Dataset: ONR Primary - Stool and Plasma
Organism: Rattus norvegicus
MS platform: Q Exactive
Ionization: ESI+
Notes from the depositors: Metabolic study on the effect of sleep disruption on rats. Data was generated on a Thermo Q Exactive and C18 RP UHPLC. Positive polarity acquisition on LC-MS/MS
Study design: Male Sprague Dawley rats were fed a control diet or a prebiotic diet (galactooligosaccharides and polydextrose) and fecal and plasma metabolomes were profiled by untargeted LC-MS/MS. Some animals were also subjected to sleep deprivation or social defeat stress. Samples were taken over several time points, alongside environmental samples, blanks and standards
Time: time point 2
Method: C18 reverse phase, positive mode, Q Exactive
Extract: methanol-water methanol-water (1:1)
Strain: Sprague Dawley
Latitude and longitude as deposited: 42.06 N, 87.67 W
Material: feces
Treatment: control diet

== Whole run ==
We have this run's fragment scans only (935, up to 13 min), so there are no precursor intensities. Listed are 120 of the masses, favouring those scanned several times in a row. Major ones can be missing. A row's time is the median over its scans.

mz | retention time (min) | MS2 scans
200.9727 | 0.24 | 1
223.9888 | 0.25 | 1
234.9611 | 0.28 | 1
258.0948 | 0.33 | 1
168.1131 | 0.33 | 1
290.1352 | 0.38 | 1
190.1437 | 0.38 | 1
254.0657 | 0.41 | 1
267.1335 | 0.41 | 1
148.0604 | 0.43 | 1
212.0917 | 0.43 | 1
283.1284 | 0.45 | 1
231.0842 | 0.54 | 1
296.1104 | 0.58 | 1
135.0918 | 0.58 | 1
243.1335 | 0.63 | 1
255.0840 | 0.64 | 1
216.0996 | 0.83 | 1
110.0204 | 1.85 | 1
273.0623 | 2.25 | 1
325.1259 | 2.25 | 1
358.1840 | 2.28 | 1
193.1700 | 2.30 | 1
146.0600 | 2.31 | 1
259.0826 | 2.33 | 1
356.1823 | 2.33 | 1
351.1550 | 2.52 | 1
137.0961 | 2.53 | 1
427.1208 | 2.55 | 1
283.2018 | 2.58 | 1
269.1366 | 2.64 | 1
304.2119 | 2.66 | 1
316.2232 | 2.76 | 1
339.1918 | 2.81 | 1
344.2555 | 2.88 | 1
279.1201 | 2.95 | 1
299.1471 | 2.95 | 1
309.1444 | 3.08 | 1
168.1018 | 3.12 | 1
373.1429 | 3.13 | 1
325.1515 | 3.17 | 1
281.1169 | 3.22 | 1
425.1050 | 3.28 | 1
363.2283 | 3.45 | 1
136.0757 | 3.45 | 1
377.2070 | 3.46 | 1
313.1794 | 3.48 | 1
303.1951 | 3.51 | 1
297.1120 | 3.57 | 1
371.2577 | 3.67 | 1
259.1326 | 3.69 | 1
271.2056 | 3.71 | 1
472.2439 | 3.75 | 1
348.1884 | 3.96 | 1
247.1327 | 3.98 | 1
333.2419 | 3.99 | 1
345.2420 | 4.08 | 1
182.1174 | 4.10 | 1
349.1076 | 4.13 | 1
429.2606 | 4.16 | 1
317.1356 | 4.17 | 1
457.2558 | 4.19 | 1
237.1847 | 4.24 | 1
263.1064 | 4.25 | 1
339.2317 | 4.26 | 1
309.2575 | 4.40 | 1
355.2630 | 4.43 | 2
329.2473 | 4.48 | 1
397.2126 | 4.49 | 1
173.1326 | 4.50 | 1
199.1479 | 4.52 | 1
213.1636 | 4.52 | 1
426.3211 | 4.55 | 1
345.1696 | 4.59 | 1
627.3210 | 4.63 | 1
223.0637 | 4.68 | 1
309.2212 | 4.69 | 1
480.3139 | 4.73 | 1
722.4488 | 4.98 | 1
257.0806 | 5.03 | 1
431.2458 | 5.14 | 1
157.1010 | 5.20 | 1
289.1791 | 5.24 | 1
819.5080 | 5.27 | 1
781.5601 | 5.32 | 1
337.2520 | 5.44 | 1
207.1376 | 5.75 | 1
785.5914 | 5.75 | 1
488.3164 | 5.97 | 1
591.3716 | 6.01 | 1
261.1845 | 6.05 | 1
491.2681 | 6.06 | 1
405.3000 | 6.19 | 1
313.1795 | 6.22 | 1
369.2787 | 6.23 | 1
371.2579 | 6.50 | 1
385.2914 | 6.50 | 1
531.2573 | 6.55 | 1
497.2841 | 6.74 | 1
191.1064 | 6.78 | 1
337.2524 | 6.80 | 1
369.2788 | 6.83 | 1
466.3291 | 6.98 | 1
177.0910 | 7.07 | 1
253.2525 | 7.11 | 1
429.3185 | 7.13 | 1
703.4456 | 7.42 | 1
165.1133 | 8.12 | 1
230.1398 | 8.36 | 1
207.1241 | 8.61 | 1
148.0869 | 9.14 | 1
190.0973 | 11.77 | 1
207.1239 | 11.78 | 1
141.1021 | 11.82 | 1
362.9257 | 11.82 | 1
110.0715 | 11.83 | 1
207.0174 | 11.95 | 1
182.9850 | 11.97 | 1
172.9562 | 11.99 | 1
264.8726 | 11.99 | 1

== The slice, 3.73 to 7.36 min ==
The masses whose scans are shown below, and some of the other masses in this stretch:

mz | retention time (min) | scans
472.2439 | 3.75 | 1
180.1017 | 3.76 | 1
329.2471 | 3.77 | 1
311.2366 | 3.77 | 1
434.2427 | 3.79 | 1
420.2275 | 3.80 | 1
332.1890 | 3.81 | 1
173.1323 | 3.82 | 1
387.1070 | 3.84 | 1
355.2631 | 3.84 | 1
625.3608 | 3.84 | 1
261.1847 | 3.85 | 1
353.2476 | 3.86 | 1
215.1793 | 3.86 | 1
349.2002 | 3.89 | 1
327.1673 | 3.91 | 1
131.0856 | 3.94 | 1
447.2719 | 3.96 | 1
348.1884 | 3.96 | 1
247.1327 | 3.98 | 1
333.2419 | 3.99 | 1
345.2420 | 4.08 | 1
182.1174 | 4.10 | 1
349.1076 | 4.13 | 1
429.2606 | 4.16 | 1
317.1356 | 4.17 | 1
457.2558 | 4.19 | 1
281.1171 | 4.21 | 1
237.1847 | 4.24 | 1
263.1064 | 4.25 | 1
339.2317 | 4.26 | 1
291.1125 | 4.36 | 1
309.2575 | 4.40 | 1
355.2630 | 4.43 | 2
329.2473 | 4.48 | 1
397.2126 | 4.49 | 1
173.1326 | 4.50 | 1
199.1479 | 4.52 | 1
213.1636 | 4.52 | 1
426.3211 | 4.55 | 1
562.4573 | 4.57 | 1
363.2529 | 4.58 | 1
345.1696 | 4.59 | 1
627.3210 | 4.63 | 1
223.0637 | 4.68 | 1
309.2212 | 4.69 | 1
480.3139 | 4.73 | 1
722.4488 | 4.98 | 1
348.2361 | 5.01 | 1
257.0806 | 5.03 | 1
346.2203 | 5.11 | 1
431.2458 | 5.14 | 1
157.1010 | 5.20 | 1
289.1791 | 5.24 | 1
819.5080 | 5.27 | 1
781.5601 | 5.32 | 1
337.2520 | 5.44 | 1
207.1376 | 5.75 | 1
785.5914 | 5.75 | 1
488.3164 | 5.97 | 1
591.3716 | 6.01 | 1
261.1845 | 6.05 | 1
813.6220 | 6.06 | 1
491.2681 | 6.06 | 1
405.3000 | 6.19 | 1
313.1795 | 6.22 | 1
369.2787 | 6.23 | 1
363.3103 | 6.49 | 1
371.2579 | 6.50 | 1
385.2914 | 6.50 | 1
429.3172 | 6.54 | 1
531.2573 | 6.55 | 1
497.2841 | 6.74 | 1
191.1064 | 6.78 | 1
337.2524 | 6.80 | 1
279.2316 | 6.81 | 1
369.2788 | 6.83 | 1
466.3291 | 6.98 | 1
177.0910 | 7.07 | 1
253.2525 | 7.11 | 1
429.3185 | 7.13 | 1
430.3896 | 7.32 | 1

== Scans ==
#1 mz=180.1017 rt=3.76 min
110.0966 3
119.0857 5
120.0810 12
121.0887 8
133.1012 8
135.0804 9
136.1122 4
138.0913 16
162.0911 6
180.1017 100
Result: Ion formula C10H14NO2+; adduct and structure open. Estimated probability 0.99.
Peaks:
110.0966 C7H12N+ loss of C3H2O2
119.0857 C9H11+ loss of CH3NO2
120.0810 C8H10N+ loss of C2H4O2
121.0887 C8H11N+•
135.0804 C9H11O+ loss of CH3NO
136.1122 C9H14N+ loss of CO2
138.0913 C8H12NO+ loss of C2H2O
162.0911 C10H12NO+ loss of H2O
180.1017 precursor

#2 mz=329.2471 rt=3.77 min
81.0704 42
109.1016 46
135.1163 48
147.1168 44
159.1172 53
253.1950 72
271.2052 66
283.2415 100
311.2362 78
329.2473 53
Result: Ion formula C22H33O2+; adduct and structure open. Estimated probability 1.00.
Peaks:
81.0704 C6H9+
109.1016 C8H13+
135.1163 C10H15+
147.1168 C11H15+
159.1172 C12H15+
253.1950 C19H25+ loss of C3H8O2
271.2052 C19H27O+ loss of C3H6O
283.2415 C21H31+ loss of CH2O2
329.2473 precursor

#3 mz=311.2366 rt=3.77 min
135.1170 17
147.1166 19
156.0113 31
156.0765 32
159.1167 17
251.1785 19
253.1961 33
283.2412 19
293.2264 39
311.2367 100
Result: Ion formula C22H31O+; adduct and structure open. This ion alone may not settle the call. Estimated probability 0.94.
Peaks:
135.1170 C10H15+
147.1166 C11H15+
159.1167 C12H15+
253.1961 C19H25+ loss of C3H6O
293.2264 C22H29+ loss of H2O
311.2367 precursor

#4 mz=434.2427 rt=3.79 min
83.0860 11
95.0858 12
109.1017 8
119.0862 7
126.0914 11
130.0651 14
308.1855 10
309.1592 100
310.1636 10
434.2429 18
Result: Low-mass fragments fit 130.0651 C9H8N+, 126.0914 C7H12NO+, 119.0862 C9H11+, 109.1017 C8H13+, 95.0858 C7H11+, 83.0860 C6H11+.

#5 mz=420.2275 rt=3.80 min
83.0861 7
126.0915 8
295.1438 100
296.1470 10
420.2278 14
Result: Ion C25H30N3O3+, likely [M+H]+ of C25H29N3O3; structure open. Estimated probability 0.70.
Peaks:
83.0861 C6H11+
126.0915 C7H12NO+
295.1438 C18H19N2O2+
420.2278 precursor

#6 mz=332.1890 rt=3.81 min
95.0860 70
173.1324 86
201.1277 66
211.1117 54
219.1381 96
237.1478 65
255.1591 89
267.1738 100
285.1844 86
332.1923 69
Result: Low-mass fragments fit 173.1324 C13H17+, 95.0860 C7H11+.

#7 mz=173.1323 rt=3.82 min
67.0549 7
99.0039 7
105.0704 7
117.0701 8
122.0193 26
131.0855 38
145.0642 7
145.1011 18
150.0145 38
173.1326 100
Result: Ion formula C13H17+; adduct and structure open. Estimated probability 1.00.
Peaks:
67.0549 C5H7+
105.0704 C8H9+ loss of C5H8
117.0701 C9H9+ loss of C4H8
131.0855 C10H11+ loss of C3H6
145.1011 C11H13+ loss of C2H4
173.1326 precursor
Candidates, with the chance of each:
4,6,7-trimethyl-1,2,3,4-tetrahydronaphthalen-1-ol, Cc1cc2c(cc1C)C(O)CCC2C as [M+H-H2O]+: 0.05
2,2,4,7-tetramethyl-1,3-dihydroinden-1-ol, Cc1ccc(C)c2c1CC(C)(C)C2O as [M+H-H2O]+: 0.04
1,1,6-Trimethyl-1,2-dihydronaphthalene, Cc1ccc2c(c1)C=CCC2(C)C as [M+H]+: 0.03
other: 0.88

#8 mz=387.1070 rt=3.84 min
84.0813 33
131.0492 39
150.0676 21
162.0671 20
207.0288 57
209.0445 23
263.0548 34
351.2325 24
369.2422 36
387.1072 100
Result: Low-mass fragments fit 84.0813 C5H10N+. Commonly read as 84.0813 (lysine or pipecolate immonium), though other structures fit.

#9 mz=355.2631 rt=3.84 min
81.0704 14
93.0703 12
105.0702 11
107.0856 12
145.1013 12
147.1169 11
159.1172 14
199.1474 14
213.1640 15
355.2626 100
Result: Ion formula C24H35O2+; adduct and structure open. Estimated probability 1.00. Class: Steroids and steroid derivatives.
Peaks:
81.0704 C6H9+
93.0703 C7H9+
105.0702 C8H9+
107.0856 C8H11+
145.1013 C11H13+
147.1169 C11H15+
159.1172 C12H15+
213.1640 C16H21+
355.2626 precursor

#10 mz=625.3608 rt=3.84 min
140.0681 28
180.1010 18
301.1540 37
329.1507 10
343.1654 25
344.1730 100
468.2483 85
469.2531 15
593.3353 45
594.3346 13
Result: Ion C34H49N4O7+, likely [M+H]+ of C34H48N4O7; structure open. Estimated probability 0.95. Class: Tetrapyrroles and derivatives.
Peaks:
180.1010 C8H12N4O+•
329.1507 C18H21N2O4+
343.1654 C19H23N2O4+
344.1730 C19H24N2O4+•
593.3353 C33H45N4O6+ loss of CH4O

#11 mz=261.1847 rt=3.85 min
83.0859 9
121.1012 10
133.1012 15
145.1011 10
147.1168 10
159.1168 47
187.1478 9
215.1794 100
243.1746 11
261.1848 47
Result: Ion C17H25O2+, likely [M+H]+ of C17H24O2; structure open. Estimated probability 0.71.
Peaks:
83.0859 C6H11+
121.1012 C9H13+
133.1012 C10H13+
145.1011 C11H13+
147.1168 C11H15+
159.1168 C12H15+
187.1478 C14H19+ loss of C3H6O2
215.1794 C16H23+ loss of CH2O2
243.1746 C17H23O+ loss of H2O
261.1848 precursor

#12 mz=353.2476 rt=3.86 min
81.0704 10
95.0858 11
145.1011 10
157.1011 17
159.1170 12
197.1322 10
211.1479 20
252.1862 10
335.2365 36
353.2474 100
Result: Ion formula C24H33O2+; adduct and structure open. Estimated probability 0.99. Class: Steroids and steroid derivatives.
Peaks:
81.0704 C6H9+
95.0858 C7H11+
145.1011 C11H13+
157.1011 C12H13+
159.1170 C12H15+
197.1322 C15H17+
211.1479 C16H19+
335.2365 C24H31O+ loss of H2O
353.2474 precursor

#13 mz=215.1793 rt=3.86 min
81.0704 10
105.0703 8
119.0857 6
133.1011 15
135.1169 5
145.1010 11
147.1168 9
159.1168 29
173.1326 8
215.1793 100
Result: Ion formula C16H23+; adduct and structure open. Estimated probability 1.00.
Peaks:
81.0704 C6H9+
105.0703 C8H9+
119.0857 C9H11+ loss of C7H12
133.1011 C10H13+ loss of C6H10
135.1169 C10H15+ loss of C6H8
145.1010 C11H13+ loss of C5H10
147.1168 C11H15+ loss of C5H8
159.1168 C12H15+ loss of C4H8
173.1326 C13H17+ loss of C3H6
215.1793 precursor

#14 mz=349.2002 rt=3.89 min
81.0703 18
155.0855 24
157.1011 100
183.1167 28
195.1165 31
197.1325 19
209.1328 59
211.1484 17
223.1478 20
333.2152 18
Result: Ion C20H29O5+, likely [M+H]+ of C20H28O5; structure open. This scan alone may not settle the call. Estimated probability 0.71.
Peaks:
81.0703 C6H9+
155.0855 C12H11+
157.1011 C12H13+
183.1167 C14H15+
197.1325 C15H17+
211.1484 C16H19+
223.1478 C17H19+

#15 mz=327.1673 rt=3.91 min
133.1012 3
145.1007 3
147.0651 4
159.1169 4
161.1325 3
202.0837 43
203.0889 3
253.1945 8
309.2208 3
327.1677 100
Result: Tentative composition C17H24N2NaO3+. This scan alone may not settle the call. Estimated probability 0.77.
Peaks:
133.1012 C10H13+
145.1007 C11H13+
159.1169 C12H15+
161.1325 C12H17+
202.0837 C10H13NNaO2+
327.1677 precursor

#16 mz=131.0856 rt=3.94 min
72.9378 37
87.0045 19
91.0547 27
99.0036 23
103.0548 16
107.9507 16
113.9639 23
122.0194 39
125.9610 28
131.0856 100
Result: Losses from the precursor: C2H4 to 103.0548. Low-mass fragments fit 103.0548 C8H7+, 91.0547 C7H7+. Commonly read as 91.0547 (benzyl or tropylium), though other structures fit.

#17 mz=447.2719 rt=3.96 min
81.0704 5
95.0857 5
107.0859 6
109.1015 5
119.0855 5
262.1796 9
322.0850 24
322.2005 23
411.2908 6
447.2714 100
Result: Ion C24H40NaO6+, likely [M+Na]+ of C24H40O6; structure open.

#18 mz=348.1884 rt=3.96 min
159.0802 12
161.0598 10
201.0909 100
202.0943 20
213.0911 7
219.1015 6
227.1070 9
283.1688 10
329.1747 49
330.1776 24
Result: Ion C20H27O5+, likely [M+H]+ of C20H26O5; structure open. The selected precursor is its M+1 isotope peak. Estimated probability 0.85.

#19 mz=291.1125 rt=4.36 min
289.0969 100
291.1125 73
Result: Formula only (level 4): C18H14N2O2, [M+H]+.

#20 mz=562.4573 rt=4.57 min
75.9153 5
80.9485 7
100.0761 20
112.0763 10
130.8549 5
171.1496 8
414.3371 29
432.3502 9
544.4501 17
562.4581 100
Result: Ion C33H60N3O4+, likely [M+H]+ of C33H59N3O4; structure open. Estimated probability 0.93. Class: Steroids and steroid derivatives.
Peaks:
100.0761 C5H10NO+
112.0763 C6H10NO+
171.1496 C9H19N2O+
414.3371 C27H44NO2+
432.3502 C30H44N2+•
562.4581 precursor

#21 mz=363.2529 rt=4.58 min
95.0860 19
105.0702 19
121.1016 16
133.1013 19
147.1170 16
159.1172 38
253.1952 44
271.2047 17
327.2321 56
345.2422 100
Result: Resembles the [M+H]+ spectrum of pregnenolone (CC(=O)C1CCC2C3CC=C4CC(O)CCC4(C)C3CCC12C, m/z 317.2475); the precursor differs by +CH2O2. 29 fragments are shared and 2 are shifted. Ion C22H35O4+, neutral C22H34O4. The scaffold is a hypothesis.
Peaks:
95.0860 C7H11+
105.0702 C8H9+
121.1016 C9H13+
133.1013 C10H13+
147.1170 C11H15+
159.1172 C12H15+
327.2321 C22H31O2+ loss of 2 H2O
345.2422 C22H33O3+ loss of H2O

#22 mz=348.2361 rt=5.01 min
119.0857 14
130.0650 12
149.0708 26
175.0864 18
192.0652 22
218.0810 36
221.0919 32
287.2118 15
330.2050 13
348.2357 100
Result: Tentative composition C20H31N2O3+. The selected precursor is its M+1 isotope peak. Estimated probability 0.78.

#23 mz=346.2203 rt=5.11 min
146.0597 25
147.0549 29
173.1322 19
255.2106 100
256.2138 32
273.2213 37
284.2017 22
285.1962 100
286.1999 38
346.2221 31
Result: Low-mass fragments fit 173.1322 C13H17+, 146.0597 C9H8NO+.

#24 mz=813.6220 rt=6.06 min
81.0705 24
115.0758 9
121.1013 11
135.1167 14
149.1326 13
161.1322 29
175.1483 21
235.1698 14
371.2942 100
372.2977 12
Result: Ion formula C50H85O8+; adduct and structure open. Estimated probability 1.00. Class: Steroids and steroid derivatives.
Peaks:
81.0705 C6H9+
115.0758 C6H11O2+
121.1013 C9H13+
135.1167 C10H15+
149.1326 C11H17+
161.1322 C12H17+
175.1483 C13H19+
235.1698 C15H23O2+
371.2942 C25H39O2+
Candidates for C25H42O4 [2M+H]+, with the chance of each:
COC(=O)CCC(C)C1CCC2C3CC(O)C4CC(O)CCC4(C)C3CCC12C: 0.21
COC(=O)CCC(C)C1CCC2C3C(O)CC4CC(O)CCC4(C)C3CCC12C: 0.14
Methyl Deoxycholate, COC(=O)CCC(C)C1CCC2C3CCC4CC(O)CCC4(C)C3CC(O)C12C: 0.04
COC(=O)CCC(C)C1CCC2C3CCC4CC(O)CCC4(C)C3C(O)CC12C: 0.04
COC(=O)CCC(C)C1CCC2C3CCC4(O)CC(O)CCC4(C)C3CCC12C: 0.03
other: 0.54

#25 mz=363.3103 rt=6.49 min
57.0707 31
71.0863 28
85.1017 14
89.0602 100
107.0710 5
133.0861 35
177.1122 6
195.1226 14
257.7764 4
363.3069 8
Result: 3,6,9,12-Tetraoxatetracosan-1-ol, CCCCCCCCCCCCOCCOCCOCCOCCO or a close isomer (C20H42O5, [M+H]+). Estimated probability 0.94. Class: Organooxygen compounds.
Peaks:
57.0707 C4H9+
71.0863 C5H11+
85.1017 C6H13+
107.0710 C4H11O3+
195.1226 C8H19O5+
363.3069 precursor
Candidates for C20H42O5 [M+H]+, with the chance of each:
3,6,9,12-Tetraoxatetracosan-1-ol, CCCCCCCCCCCCOCCOCCOCCOCCO: 0.45
other: 0.55

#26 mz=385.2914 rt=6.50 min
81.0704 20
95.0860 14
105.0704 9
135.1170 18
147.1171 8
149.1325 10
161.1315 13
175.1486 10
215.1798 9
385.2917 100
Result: Elutes with scan 25, and together they fit one molecule, C20H42O5, as [M+H]+ there and [M+Na]+ here. [M+Na]+ of C20H42O5; probably 3,6,9,12-Tetraoxatetracosan-1-ol, CCCCCCCCCCCCOCCOCCOCCOCCO or a near isomer. Estimated probability 0.76. Class: Organooxygen compounds. This ion alone may not settle the call.
Peaks:
81.0704 C6H9+
95.0860 C7H11+
105.0704 C8H9+
135.1170 C10H15+
147.1171 C11H15+
149.1325 C11H17+
175.1486 C13H19+
385.2917 precursor

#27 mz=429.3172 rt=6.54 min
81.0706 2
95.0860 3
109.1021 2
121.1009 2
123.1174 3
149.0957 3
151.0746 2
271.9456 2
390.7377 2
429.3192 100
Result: Tentative composition C22H46NaO6+. This ion alone may not settle the call. Estimated probability 0.56.
Peaks:
81.0706 C6H9+
95.0860 C7H11+
109.1021 C8H13+
121.1009 C9H13+
123.1174 C9H15+
149.0957 C10H13O+
151.0746 C9H11O2+
429.3192 precursor

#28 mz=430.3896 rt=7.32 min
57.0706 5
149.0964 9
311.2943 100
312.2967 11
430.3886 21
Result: Ion formula C25H52NO4+; adduct and structure open. Estimated probability 0.93. Class: Fatty Acyls.
Peaks:
57.0706 C4H9+
149.0964 C10H13O+
311.2943 C20H39O2+
430.3886 precursor
Candidates for C25H52NO4 [M]+, with the chance of each:
bis(2-hydroxyethyl)-methyl-(2-octadecanoyloxyethyl)azanium, CCCCCCCCCCCCCCCCCC(=O)OCC[N+](C)(CCO)CCO: 0.36
other: 0.64

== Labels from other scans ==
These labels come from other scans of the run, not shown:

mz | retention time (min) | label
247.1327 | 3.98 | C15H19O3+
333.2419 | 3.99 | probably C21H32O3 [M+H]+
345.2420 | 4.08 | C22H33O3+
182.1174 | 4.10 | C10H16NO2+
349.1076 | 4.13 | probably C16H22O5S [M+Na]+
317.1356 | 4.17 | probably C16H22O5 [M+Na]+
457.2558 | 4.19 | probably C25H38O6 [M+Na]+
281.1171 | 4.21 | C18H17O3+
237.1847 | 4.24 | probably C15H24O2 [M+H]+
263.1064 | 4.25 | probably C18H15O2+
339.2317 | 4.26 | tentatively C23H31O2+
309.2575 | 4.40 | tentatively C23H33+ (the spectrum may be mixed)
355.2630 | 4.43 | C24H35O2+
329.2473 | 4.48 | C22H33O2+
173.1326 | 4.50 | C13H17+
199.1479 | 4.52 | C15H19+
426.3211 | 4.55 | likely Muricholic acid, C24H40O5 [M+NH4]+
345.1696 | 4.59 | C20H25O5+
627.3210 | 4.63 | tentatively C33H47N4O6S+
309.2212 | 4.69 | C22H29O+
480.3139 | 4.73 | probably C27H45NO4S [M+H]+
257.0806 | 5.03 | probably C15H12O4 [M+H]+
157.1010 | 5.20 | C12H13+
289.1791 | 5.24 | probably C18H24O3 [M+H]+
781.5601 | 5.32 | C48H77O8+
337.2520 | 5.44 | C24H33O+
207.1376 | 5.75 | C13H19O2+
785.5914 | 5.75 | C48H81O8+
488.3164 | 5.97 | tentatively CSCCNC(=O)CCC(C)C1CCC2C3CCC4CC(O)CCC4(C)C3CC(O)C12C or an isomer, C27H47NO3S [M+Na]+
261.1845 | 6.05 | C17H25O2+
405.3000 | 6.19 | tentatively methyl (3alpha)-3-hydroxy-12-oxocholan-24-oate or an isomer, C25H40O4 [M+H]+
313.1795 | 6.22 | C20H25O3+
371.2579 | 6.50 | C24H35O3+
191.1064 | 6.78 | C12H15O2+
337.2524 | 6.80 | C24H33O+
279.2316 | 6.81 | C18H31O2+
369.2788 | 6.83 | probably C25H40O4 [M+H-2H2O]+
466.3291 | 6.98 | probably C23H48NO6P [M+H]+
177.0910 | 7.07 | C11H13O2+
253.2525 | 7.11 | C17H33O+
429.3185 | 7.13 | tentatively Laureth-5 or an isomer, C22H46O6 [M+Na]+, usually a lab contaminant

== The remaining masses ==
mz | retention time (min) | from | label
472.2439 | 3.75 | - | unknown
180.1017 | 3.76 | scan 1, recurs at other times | C10H14NO2+ (perhaps background, or a peak's tail)
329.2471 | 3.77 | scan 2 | C22H33O2+
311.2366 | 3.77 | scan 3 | probably C22H31O+
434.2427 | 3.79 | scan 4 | unknown
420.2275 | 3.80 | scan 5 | probably C25H29N3O3 [M+H]+
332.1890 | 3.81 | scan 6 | unknown
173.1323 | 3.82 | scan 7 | C13H17+
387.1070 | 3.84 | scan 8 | unknown
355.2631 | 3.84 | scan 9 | C24H35O2+
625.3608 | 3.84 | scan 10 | probably C34H48N4O7 [M+H]+
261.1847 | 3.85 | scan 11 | probably C17H24O2 [M+H]+
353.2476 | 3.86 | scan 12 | C24H33O2+
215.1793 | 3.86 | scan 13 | C16H23+
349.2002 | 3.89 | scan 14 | probably C20H28O5 [M+H]+
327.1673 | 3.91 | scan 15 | tentatively C17H24N2NaO3+
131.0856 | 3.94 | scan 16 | unknown
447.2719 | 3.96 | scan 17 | probably C24H40O6 [M+Na]+
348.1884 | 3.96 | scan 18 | perhaps an isotope peak of C20H27O5+
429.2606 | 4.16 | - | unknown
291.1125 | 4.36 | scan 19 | probably C18H14N2O2 [M+H]+
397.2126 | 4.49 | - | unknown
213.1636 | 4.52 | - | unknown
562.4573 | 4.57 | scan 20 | probably C33H59N3O4 [M+H]+
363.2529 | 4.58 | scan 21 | probably C22H34O4 [M+H]+
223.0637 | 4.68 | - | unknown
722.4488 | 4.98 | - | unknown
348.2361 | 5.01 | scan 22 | perhaps an isotope peak of C20H31N2O3+
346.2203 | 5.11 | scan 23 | unknown
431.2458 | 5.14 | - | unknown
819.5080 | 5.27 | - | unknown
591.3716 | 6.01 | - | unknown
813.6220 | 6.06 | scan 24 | C50H85O8+
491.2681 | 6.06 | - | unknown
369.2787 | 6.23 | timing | probably [M+H-2H2O]+ of the molecule that gives 405.3000 (C25H40O4)
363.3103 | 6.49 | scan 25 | 3,6,9,12-Tetraoxatetracosan-1-ol or an isomer, C20H42O5 [M+H]+, usually a lab contaminant
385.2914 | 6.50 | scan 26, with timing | probably [M+Na]+ of the molecule that gives 363.3103 (3,6,9,12-Tetraoxatetracosan-1-ol or an isomer), usually a lab contaminant
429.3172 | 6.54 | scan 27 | tentatively C22H46NaO6+
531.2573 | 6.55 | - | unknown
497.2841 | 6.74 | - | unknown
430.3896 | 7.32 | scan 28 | C25H52NO4+

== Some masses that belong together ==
- At 6.19 min, 2 masses probably come from one molecule, tentatively methyl (3alpha)-3-hydroxy-12-oxocholan-24-oate or an isomer (C25H40O4): 405.3000 [M+H]+ and 369.2787 [M+H-2H2O]+.
- At 6.49 min, 2 masses probably come from one molecule, 3,6,9,12-Tetraoxatetracosan-1-ol or an isomer (C20H42O5), usually a lab contaminant: 363.3103 [M+H]+ and 385.2914 [M+Na]+.